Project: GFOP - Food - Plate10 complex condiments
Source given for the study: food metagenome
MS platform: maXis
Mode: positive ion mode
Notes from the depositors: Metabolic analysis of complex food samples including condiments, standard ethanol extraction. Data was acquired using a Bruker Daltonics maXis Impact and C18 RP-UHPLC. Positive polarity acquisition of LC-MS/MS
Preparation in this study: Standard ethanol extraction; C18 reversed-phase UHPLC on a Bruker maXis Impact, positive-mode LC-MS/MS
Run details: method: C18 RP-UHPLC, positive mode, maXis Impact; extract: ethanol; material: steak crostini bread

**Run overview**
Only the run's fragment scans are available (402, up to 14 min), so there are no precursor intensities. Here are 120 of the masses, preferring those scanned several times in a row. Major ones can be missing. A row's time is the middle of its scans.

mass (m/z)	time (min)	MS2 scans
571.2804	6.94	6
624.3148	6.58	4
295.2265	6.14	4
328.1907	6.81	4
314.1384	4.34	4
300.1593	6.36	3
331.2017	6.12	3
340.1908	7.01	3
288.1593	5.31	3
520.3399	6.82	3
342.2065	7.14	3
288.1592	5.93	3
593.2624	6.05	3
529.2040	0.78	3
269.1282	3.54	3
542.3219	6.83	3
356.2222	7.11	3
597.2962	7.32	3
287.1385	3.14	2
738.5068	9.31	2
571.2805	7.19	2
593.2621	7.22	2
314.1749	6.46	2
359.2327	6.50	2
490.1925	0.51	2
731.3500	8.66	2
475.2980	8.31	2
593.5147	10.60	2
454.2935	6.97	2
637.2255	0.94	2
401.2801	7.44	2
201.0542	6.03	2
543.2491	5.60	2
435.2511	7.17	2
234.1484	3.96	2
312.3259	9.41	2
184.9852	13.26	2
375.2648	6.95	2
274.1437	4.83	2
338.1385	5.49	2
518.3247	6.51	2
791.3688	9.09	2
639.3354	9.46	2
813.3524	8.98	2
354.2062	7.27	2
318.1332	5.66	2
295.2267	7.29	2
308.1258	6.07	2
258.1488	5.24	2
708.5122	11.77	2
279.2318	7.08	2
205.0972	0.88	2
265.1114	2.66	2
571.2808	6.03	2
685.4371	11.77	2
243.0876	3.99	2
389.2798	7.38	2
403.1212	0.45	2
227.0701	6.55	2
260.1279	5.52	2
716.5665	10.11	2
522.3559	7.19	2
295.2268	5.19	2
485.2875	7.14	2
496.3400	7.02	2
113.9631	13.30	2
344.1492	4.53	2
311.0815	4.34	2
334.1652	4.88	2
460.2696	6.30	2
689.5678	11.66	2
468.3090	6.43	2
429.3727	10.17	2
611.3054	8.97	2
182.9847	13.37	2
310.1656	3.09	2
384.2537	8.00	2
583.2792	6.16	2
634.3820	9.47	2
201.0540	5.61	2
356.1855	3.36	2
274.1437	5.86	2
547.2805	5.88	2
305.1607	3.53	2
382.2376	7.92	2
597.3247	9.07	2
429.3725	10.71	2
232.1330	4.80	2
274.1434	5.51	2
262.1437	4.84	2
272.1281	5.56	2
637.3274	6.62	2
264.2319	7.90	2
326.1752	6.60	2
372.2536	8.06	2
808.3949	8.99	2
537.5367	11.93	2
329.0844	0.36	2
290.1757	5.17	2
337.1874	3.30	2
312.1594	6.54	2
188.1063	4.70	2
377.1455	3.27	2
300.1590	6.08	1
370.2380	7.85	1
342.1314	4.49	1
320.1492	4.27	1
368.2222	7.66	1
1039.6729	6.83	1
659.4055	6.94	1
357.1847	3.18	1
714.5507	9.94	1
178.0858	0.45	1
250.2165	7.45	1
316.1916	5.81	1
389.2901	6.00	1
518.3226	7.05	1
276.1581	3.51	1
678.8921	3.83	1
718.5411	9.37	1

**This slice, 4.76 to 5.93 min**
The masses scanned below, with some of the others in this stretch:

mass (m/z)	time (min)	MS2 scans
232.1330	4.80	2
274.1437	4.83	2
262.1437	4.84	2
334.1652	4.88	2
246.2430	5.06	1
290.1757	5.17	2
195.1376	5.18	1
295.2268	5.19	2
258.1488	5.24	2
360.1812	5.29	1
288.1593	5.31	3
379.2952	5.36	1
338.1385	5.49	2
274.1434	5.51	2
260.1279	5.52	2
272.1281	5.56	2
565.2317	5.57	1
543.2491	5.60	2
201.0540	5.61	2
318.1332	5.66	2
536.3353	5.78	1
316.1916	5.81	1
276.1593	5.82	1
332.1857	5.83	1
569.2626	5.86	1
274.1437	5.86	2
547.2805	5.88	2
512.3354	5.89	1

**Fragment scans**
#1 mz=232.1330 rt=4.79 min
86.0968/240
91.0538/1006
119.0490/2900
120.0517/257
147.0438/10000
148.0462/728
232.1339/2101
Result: Ion formula C14H18NO2+; adduct and structure open. Likely class: Cinnamic acids and derivatives.
Peak assignments:
  232.1339: C14H18NO2+ precursor
  147.0438: C9H7O2+ (C5H11N lost)
  119.0490: C8H7O+
  91.0538: C7H7+

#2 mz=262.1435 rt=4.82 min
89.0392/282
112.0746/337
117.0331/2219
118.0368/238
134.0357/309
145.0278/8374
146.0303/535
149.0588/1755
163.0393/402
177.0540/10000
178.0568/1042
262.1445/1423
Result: Ion formula C15H20NO3+; adduct and structure open.
Peak assignments:
  262.1445: C15H20NO3+ precursor
  177.0540: C10H9O3+ (C5H11N lost)
  163.0393: C9H7O3+ (C6H13N lost)
  149.0588: C9H9O2+
  145.0278: C9H5O2+
  117.0331: C8H5O+

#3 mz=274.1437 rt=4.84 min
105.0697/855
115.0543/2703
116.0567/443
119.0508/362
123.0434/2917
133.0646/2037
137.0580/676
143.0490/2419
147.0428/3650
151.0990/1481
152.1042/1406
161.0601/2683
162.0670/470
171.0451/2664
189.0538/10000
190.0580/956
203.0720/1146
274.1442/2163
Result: [M+H]+ of C16H19NO3; best candidate, uncertain: O=C(C=CC=Cc1ccc(O)c(O)c1)N1CCCCC1.
Peak assignments:
  274.1442: C16H20NO3+ precursor
  189.0538: C11H9O3+ (C5H11N lost)
  161.0601: C10H9O2+
  151.0990: C9H13NO+•
  147.0428: C9H7O2+
  143.0490: C10H7O+
  133.0646: C9H9O+
  123.0434: C7H7O2+
  115.0543: C9H7+
  105.0697: C8H9+
Candidates for C16H19NO3 [M+H]+, with the chance of each:
  O=C(C=CC=Cc1ccc(O)c(O)c1)N1CCCCC1: 0.65
  O=C(C=CC=Cc1cccc(O)c1O)N1CCCCC1 (in silico): 0.03
  none of these: 0.32

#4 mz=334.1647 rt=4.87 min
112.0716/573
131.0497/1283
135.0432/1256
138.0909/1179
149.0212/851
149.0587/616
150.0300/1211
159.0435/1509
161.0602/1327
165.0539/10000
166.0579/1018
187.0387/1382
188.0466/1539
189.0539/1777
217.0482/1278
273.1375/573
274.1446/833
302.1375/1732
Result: [M+H]+ of C18H23NO5; best candidate, uncertain: COC(c1ccc2c(c1)OCO2)C(O)C=CC(=O)N1CCCCC1.
Peak assignments:
  302.1375: C17H20NO4+ (CH4O lost)
  217.0482: C12H9O4+
  189.0539: C11H9O3+
  188.0466: C11H8O3+•
  187.0387: C11H7O3+
  165.0539: C9H9O3+
  161.0602: C10H9O2+
  159.0435: C10H7O2+
  150.0300: C8H6O3+•
  149.0587: C9H9O2+
  138.0909: C8H12NO+
  135.0432: C8H7O2+
  131.0497: C9H7O+
Candidates for C18H23NO5 [M+H]+, with the chance of each:
  COC(c1ccc2c(c1)OCO2)C(O)C=CC(=O)N1CCCCC1: 0.56
  none of these: 0.44

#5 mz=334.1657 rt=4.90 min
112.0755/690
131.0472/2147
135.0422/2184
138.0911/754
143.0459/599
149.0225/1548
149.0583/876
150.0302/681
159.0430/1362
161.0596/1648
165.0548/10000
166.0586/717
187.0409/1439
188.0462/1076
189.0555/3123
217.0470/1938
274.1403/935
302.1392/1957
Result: Losses from the precursor: CH4O to 302.1392. Low-mass fragments fit 138.0911 C8H12NO+, 112.0755 C6H10NO+.

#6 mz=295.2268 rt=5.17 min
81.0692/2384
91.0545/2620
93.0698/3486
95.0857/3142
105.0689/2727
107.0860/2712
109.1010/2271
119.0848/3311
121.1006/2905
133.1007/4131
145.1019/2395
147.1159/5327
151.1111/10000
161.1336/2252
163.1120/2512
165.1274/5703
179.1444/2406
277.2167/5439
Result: Ion C18H31O3+, likely [M+H]+ of C18H30O3; structure open. This scan alone may not settle the call.
Peak assignments:
  277.2167: C18H29O2+ (H2O lost)
  165.1274: C11H17O+
  163.1120: C11H15O+
  151.1111: C10H15O+
  147.1159: C11H15+
  133.1007: C10H13+
  121.1006: C9H13+
  119.0848: C9H11+
  109.1010: C8H13+
  107.0860: C8H11+
  105.0689: C8H9+
  95.0857: C7H11+
  93.0698: C7H9+
  91.0545: C7H7+
  81.0692: C6H9+

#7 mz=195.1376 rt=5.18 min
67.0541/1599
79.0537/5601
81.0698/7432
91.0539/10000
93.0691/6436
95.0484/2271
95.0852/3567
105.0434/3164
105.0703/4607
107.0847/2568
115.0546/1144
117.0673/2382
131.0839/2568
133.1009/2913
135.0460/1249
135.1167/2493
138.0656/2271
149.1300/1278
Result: Ion formula C12H19O2+; adduct and structure open.
Peak assignments:
  135.1167: C10H15+ (C2H4O2 lost)
  133.1009: C10H13+ (C2H6O2 lost)
  115.0546: C9H7+
  107.0847: C8H11+ (C4H8O2 lost)
  105.0703: C8H9+ (C4H10O2 lost)
  95.0852: C7H11+
  95.0484: C6H7O+
  93.0691: C7H9+
  91.0539: C7H7+
  81.0698: C6H9+
  79.0537: C6H7+
  67.0541: C5H7+

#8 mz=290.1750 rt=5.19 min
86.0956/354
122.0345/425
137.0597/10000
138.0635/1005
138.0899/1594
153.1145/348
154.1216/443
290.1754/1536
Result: Ion formula C17H24NO3+; adduct and structure open.
Peak assignments:
  290.1754: C17H24NO3+ precursor
  154.1216: C9H16NO+
  137.0597: C8H9O2+

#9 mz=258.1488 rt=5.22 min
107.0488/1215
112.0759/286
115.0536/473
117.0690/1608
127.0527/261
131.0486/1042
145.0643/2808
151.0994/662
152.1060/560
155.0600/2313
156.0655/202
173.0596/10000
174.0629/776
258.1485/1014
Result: Ion formula C16H20NO2+; adduct and structure open.
Peak assignments:
  258.1485: C16H20NO2+ precursor
  173.0596: C11H9O2+ (C5H11N lost)
  152.1060: C9H14NO+
  145.0643: C10H9O+
  131.0486: C9H7O+
  117.0690: C9H9+
  115.0536: C9H7+
  107.0488: C7H7O+

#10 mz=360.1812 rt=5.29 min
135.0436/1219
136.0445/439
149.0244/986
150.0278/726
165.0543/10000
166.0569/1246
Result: Ion formula C20H26NO5+; adduct and structure open.
Peak assignments:
  165.0543: C9H9O3+
  135.0436: C8H7O2+

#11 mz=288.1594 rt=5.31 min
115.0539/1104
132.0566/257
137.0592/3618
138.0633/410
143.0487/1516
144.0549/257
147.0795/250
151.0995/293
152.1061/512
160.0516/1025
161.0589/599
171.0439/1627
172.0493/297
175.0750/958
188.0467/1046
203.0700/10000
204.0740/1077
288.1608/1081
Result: Ion formula C17H22NO3+; adduct and structure open.
Peak assignments:
  288.1608: C17H22NO3+ precursor
  203.0700: C12H11O3+ (C5H11N lost)
  188.0467: C11H8O3+•
  175.0750: C11H11O2+
  171.0439: C11H7O2+
  161.0589: C10H9O2+
  160.0516: C10H8O2+•
  152.1061: C9H14NO+
  143.0487: C10H7O+
  137.0592: C8H9O2+
  115.0539: C9H7+

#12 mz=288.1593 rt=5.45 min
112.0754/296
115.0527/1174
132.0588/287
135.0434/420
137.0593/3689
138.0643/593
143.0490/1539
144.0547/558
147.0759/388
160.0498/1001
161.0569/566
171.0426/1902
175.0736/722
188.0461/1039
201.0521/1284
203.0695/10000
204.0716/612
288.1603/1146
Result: Ion formula probably C17H22NO3+. This ion alone may not settle the call.
Peak assignments:
  288.1603: C17H22NO3+ precursor
  203.0695: C12H11O3+ (C5H11N lost)
  188.0461: C11H8O3+•
  143.0490: C10H7O+
  137.0593: C8H9O2+
  135.0434: C8H7O2+

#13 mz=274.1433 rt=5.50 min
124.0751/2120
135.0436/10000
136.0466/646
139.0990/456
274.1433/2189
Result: Likely Piperamide-C5:1, O=C(C=CCCc1ccc2c(c1)OCO2)N1CCCC1 (C16H19NO3, [M+H]+). Likely class: Benzodioxoles.
Peak assignments:
  274.1433: C16H20NO3+ precursor
  135.0436: C8H7O2+ methylenedioxybenzyl or methoxybenzoyl
  124.0751: C7H10NO+
Candidates for C16H19NO3 [M+H]+, with the chance of each:
  Piperamide-C5:1, O=C(C=CCCc1ccc2c(c1)OCO2)N1CCCC1: 0.71
  none of these: 0.29

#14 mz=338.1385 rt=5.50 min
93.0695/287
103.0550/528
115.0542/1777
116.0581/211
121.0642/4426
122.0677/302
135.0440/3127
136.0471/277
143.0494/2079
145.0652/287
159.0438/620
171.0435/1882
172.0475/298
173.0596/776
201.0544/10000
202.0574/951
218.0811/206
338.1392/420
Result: Ion formula C20H20NO4+; adduct and structure open.
Peak assignments:
  338.1392: C20H20NO4+ precursor
  201.0544: C12H9O3+
  173.0596: C11H9O2+
  171.0435: C11H7O2+
  159.0438: C10H7O2+
  143.0494: C10H7O+
  135.0440: C8H7O2+
  121.0642: C8H9O+
  115.0542: C9H7+

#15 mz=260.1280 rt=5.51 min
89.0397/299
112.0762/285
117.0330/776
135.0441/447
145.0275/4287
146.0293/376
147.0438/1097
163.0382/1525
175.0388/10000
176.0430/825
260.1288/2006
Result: [M+H]+, C15H17NO3, O=C(C=Cc1ccc2c(c1)OCO2)N1CCCCC1, Ilepcimide [level 2].
Peak assignments:
  260.1288: C15H18NO3+ precursor
  175.0388: C10H7O3+ (C5H11N lost)
  163.0382: C9H7O3+ caffeoyl acylium
  147.0438: C9H7O2+ coumaroyl acylium
  145.0275: C9H5O2+
  135.0441: C8H7O2+
  117.0330: C8H5O+
  112.0762: C6H10NO+

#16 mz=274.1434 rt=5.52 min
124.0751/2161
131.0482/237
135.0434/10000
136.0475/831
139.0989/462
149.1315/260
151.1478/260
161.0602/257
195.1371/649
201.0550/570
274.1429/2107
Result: Likely Piperamide-C5:1, O=C(C=CCCc1ccc2c(c1)OCO2)N1CCCC1 (C16H19NO3, [M+H]+).
Peak assignments:
  274.1429: C16H20NO3+ precursor
  201.0550: C12H9O3+ (C4H11N lost)
  135.0434: C8H7O2+ methylenedioxybenzyl or methoxybenzoyl
  124.0751: C7H10NO+
Candidates for C16H19NO3 [M+H]+, with the chance of each:
  Piperamide-C5:1, O=C(C=CCCc1ccc2c(c1)OCO2)N1CCCC1: 0.70
  none of these: 0.30

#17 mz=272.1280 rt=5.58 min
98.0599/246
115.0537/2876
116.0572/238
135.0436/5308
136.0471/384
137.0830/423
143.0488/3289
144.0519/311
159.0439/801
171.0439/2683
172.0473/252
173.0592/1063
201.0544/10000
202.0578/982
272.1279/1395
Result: Level 2: Piperyline | C16H17NO3 | [M+H]+ | O=C(C=CC=Cc1ccc2c(c1)OCO2)N1CCCC1 Stereochemistry is not determined.
Peak assignments:
  272.1279: C16H18NO3+ precursor
  201.0544: C12H9O3+ (C4H9N lost)
  173.0592: C11H9O2+ (C5H9NO lost)
  171.0439: C11H7O2+
  159.0439: C10H7O2+
  143.0488: C10H7O+
  135.0436: C8H7O2+
  115.0537: C9H7+
  98.0599: C5H8NO+

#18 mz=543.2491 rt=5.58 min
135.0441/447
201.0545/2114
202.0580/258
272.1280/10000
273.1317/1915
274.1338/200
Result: Elutes with scan 17, and the two masses fit one molecule, C16H17NO3, as [M+H]+ there and [2M+H]+ here. So this ion is probably C32H35N2O6+.
Peak assignments:
  272.1280: C16H18NO3+
  201.0545: C12H9O3+
  135.0441: C8H7O2+

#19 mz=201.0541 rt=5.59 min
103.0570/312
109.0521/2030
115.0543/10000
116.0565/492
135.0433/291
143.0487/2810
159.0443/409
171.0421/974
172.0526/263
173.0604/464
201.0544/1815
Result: Ion formula C12H9O3+; adduct and structure open.
Peak assignments:
  201.0544: C12H9O3+ precursor
  159.0443: C10H7O2+ (C2H2O lost)
  143.0487: C10H7O+ (C2H2O2 lost)
  115.0543: C9H7+ (C3H2O3 lost)

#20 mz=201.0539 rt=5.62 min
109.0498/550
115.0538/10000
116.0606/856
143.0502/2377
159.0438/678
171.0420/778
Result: Ion formula probably C12H9O3+. The call may need more than this one scan.
Peak assignments:
  159.0438: C10H7O2+ (C2H2O lost)
  115.0538: C9H7+ (C3H2O3 lost)

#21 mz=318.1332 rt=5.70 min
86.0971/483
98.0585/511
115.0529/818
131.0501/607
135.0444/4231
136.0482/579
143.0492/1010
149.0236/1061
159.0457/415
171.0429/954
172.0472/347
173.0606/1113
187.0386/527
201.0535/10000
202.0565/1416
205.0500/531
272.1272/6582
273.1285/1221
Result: Likely CC(C)C(NC(=O)C=CC=Cc1ccc2c(c1)OCO2)C(=O)O (C17H19NO5, [M+H]+).
Peak assignments:
  272.1272: C16H18NO3+ (CH2O2 lost)
  205.0500: C11H9O4+
  201.0535: C12H9O3+
  187.0386: C11H7O3+
  171.0429: C11H7O2+
  149.0236: C8H5O3+
  143.0492: C10H7O+
  135.0444: C8H7O2+
  115.0529: C9H7+
  86.0971: C5H12N+
Candidates for C17H19NO5 [M+H]+, with the chance of each:
  CC(C)C(NC(=O)C=CC=Cc1ccc2c(c1)OCO2)C(=O)O: 0.73
  none of these: 0.27

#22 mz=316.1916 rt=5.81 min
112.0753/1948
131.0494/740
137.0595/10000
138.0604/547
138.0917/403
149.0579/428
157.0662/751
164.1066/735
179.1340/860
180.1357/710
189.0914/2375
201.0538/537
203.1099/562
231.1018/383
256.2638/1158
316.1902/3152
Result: Ion C19H26NO3+, likely [M+H]+ of C19H25NO3; structure open.
Peak assignments:
  316.1902: C19H26NO3+ precursor
  201.0538: C12H9O3+
  189.0914: C12H13O2+
  164.1066: C10H14NO+
  138.0917: C8H12NO+
  137.0595: C8H9O2+
  131.0494: C9H7O+
  112.0753: C6H10NO+
Candidates for C19H25NO3 [M+H]+, with the chance of each:
  COc1cc(CCC=CC=CC(=O)N2CCCCC2)ccc1O (in silico): 0.18
  none of these: 0.82

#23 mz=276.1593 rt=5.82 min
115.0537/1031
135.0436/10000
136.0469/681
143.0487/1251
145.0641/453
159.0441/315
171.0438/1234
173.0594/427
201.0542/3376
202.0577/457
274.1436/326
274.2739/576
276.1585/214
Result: Ion formula C16H22NO3+; adduct and structure open.
Peak assignments:
  276.1585: C16H22NO3+ precursor
  173.0594: C11H9O2+
  145.0641: C10H9O+
  143.0487: C10H7O+
  135.0436: C8H7O2+
  115.0537: C9H7+

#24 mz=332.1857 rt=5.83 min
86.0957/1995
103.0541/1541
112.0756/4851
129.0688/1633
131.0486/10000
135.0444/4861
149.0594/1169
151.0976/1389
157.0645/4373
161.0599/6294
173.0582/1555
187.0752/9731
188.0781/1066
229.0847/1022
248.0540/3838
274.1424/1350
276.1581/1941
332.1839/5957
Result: Ion formula C19H26NO4+; adduct and structure open. Likely class: Benzodioxoles.
Peak assignments:
  332.1839: C19H26NO4+ precursor
  276.1581: C16H22NO3+ (C3H4O lost)
  274.1424: C16H20NO3+ (C3H6O lost)
  229.0847: C14H13O3+
  187.0752: C12H11O2+
  161.0599: C10H9O2+
  157.0645: C11H9O+
  149.0594: C9H9O2+
  135.0444: C8H7O2+
  131.0486: C9H7O+
  129.0688: C10H9+
  112.0756: C6H10NO+
  103.0541: C8H7+
  86.0957: C5H12N+

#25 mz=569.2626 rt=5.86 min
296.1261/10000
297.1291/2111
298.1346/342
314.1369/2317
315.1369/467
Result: Ion formula probably C32H38N2NaO6+.
Peak assignments:
  315.1369: C22H19O2+

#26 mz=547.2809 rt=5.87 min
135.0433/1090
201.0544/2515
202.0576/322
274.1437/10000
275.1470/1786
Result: Ion formula C32H39N2O6+; adduct and structure open. Likely class: Benzodioxoles.
Peak assignments:
  274.1437: C16H20NO3+
  201.0544: C12H9O3+
  135.0433: C8H7O2+

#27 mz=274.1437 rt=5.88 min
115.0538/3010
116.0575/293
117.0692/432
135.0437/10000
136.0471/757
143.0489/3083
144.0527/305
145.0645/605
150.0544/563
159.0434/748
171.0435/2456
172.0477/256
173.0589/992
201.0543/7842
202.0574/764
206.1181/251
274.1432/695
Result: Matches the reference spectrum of Piperlonguminine. Formula C16H19NO3, ion [M+H]+, structure CC(C)CNC(=O)C=CC=Cc1ccc2c(c1)OCO2.
Peak assignments:
  274.1432: C16H20NO3+ precursor
  201.0543: C12H9O3+ (C4H11N lost)
  173.0589: C11H9O2+
  171.0435: C11H7O2+
  159.0434: C10H7O2+
  150.0544: C8H8NO2+
  145.0645: C10H9O+
  143.0489: C10H7O+
  135.0437: C8H7O2+
  117.0692: C9H9+
  115.0538: C9H7+

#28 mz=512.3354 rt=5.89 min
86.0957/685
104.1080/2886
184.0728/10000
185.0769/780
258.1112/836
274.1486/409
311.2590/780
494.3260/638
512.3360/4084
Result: Tentatively the lipid LPC 16:0;O (C24H50NO8P, [M+H]+).
Peak assignments:
  512.3360: C24H51NO8P+ precursor
  184.0728: C5H15NO4P+
  86.0957: C5H12N+

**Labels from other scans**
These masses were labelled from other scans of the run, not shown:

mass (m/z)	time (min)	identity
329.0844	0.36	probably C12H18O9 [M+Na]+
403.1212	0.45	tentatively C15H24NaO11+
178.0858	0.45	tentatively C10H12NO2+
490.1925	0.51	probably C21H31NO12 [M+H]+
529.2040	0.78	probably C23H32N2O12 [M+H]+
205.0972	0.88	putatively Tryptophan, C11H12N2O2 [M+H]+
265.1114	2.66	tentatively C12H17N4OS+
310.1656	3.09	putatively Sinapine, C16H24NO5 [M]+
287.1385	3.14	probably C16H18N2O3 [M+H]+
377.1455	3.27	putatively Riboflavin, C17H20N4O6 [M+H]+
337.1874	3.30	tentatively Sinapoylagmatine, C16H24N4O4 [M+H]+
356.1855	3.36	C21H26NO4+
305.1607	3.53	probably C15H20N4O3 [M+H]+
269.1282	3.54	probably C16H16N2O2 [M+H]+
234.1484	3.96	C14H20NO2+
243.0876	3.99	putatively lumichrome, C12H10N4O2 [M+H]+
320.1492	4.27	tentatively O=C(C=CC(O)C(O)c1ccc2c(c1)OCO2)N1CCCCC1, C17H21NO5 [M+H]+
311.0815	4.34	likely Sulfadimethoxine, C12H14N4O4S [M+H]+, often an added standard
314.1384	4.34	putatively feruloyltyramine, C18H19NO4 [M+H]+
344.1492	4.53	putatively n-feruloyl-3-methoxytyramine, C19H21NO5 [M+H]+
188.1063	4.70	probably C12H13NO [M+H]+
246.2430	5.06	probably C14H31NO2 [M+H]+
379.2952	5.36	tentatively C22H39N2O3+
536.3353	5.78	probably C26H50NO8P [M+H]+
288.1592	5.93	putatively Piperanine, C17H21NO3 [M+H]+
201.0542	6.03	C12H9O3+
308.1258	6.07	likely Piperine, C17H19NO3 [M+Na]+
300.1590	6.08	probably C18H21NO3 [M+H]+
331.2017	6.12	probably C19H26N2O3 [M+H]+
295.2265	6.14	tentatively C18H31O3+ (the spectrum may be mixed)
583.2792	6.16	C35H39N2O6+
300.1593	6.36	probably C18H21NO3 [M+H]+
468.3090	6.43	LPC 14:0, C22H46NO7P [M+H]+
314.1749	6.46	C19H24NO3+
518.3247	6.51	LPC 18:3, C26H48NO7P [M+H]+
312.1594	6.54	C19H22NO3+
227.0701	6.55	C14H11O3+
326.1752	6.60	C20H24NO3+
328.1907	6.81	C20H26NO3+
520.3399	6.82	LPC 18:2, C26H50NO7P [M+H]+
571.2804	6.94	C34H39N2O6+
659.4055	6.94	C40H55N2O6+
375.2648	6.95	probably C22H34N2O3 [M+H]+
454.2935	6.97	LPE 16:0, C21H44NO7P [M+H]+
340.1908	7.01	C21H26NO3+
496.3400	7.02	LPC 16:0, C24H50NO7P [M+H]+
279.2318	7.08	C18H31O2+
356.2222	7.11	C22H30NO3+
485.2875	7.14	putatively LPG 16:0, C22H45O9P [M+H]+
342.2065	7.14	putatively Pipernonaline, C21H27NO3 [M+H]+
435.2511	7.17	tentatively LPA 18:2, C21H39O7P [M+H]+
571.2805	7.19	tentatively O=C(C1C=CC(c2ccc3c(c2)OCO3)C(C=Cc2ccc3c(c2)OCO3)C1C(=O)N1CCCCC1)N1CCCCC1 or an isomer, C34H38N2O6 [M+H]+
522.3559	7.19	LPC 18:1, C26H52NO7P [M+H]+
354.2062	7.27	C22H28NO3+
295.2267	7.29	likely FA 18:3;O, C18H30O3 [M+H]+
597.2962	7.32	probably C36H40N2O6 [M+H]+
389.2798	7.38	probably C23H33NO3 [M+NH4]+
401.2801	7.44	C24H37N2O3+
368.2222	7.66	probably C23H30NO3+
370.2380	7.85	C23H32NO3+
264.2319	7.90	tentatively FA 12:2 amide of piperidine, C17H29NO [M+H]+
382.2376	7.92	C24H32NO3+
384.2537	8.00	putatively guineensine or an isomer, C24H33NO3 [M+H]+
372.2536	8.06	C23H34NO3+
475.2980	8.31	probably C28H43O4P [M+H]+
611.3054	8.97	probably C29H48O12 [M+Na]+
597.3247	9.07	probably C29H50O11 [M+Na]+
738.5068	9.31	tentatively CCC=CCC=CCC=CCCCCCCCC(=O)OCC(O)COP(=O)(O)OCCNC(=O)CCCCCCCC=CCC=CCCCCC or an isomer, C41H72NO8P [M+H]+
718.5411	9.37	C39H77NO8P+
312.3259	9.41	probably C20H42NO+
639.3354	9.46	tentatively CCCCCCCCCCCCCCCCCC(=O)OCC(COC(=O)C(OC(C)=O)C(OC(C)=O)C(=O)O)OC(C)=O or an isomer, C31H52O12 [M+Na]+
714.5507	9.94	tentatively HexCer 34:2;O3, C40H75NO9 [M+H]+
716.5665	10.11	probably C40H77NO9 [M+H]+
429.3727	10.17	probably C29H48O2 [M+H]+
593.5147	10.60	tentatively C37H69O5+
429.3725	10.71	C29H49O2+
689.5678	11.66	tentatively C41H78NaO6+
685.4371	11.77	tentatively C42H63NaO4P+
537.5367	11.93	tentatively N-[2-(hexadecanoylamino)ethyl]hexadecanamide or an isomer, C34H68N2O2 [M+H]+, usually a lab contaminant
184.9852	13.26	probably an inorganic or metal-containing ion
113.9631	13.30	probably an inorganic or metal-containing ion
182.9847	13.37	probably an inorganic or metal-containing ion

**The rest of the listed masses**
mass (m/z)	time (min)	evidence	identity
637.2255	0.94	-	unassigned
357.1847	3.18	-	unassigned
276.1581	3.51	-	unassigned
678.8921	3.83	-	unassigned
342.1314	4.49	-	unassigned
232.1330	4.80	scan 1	C14H18NO2+
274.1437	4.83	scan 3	tentatively O=C(C=CC=Cc1ccc(O)c(O)c1)N1CCCCC1, C16H19NO3 [M+H]+
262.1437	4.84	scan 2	C15H20NO3+
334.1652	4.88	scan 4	tentatively COC(c1ccc2c(c1)OCO2)C(O)C=CC(=O)N1CCCCC1, C18H23NO5 [M+H]+
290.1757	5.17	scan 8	C17H24NO3+
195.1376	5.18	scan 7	C12H19O2+
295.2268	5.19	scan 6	probably C18H30O3 [M+H]+
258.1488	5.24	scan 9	C16H20NO2+
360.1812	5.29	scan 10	C20H26NO5+
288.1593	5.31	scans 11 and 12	C17H22NO3+
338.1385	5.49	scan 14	C20H20NO4+
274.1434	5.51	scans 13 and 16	likely Piperamide-C5:1, C16H19NO3 [M+H]+
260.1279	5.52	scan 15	putatively Ilepcimide, C15H17NO3 [M+H]+
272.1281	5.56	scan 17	putatively Piperyline, C16H17NO3 [M+H]+
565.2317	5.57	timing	probably [2M+Na]+ of the molecule that gives 272.1281 (putatively Piperyline)
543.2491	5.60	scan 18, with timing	probably [2M+H]+ of the molecule that gives 272.1281 (putatively Piperyline)
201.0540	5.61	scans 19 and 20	C12H9O3+
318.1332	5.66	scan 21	likely CC(C)C(NC(=O)C=CC=Cc1ccc2c(c1)OCO2)C(=O)O, C17H19NO5 [M+H]+
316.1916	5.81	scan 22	probably C19H25NO3 [M+H]+
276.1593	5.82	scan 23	C16H22NO3+
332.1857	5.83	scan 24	C19H26NO4+
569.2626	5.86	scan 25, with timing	probably [2M+Na]+ of the molecule that gives 274.1437 (putatively Piperlonguminine)
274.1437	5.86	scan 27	putatively Piperlonguminine, C16H19NO3 [M+H]+
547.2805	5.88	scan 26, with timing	probably [2M+H]+ of the molecule that gives 274.1437 (putatively Piperlonguminine)
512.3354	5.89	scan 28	tentatively LPC 16:0;O, C24H50NO8P [M+H]+
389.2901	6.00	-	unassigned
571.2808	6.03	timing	probably [2M+H]+ of the molecule that gives 308.1258 (likely Piperine)
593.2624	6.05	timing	probably [2M+Na]+ of the molecule that gives 308.1258 (likely Piperine)
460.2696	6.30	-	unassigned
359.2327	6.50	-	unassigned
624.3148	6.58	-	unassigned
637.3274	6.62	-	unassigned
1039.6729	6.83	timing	probably [2M+H]+ of the molecule that gives 520.3399 (LPC 18:2)
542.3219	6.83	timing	probably [M+Na]+ of the molecule that gives 520.3399 (LPC 18:2)
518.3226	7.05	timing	probably [M+Na]+ of the molecule that gives 496.3400 (LPC 16:0)
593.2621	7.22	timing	probably [M+Na]+ of the molecule that gives 571.2805 (C34H38N2O6)
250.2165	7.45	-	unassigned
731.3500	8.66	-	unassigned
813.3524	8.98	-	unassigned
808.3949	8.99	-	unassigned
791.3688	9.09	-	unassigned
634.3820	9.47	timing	probably [M+NH4]+ of the molecule that gives 639.3354 (C31H52O12)
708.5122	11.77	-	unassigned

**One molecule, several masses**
- At 5.56 min, 3 masses probably come from one molecule, putatively Piperyline (C16H17NO3): 272.1281 [M+H]+, 543.2491 [2M+H]+ and 565.2317 [2M+Na]+.
- At 5.86 min, 3 masses probably come from one molecule, putatively Piperlonguminine (C16H19NO3): 274.1437 [M+H]+, 547.2805 [2M+H]+ and 569.2626 [2M+Na]+.
- At 6.07 min, 3 masses probably come from one molecule, likely Piperine (C17H19NO3): 308.1258 [M+Na]+, 571.2808 [2M+H]+ and 593.2624 [2M+Na]+.
- At 6.82 min, 3 masses probably come from one molecule, LPC 18:2 (C26H50NO7P): 520.3399 [M+H]+, 542.3219 [M+Na]+ and 1039.6729 [2M+H]+.
- At 7.02 min, 2 masses probably come from one molecule, LPC 16:0 (C24H50NO7P): 496.3400 [M+H]+ and 518.3226 [M+Na]+.
- At 7.19 min, 2 masses probably come from one molecule, tentatively O=C(C1C=CC(c2ccc3c(c2)OCO3)C(C=Cc2ccc3c(c2)OCO3)C1C(=O)N1CCCCC1)N1CCCCC1 or an isomer (C34H38N2O6): 571.2805 [M+H]+ and 593.2621 [M+Na]+.
- At 9.46 min, 2 masses probably come from one molecule, tentatively CCCCCCCCCCCCCCCCCC(=O)OCC(COC(=O)C(OC(C)=O)C(OC(C)=O)C(=O)O)OC(C)=O or an isomer (C31H52O12): 639.3354 [M+Na]+ and 634.3820 [M+NH4]+.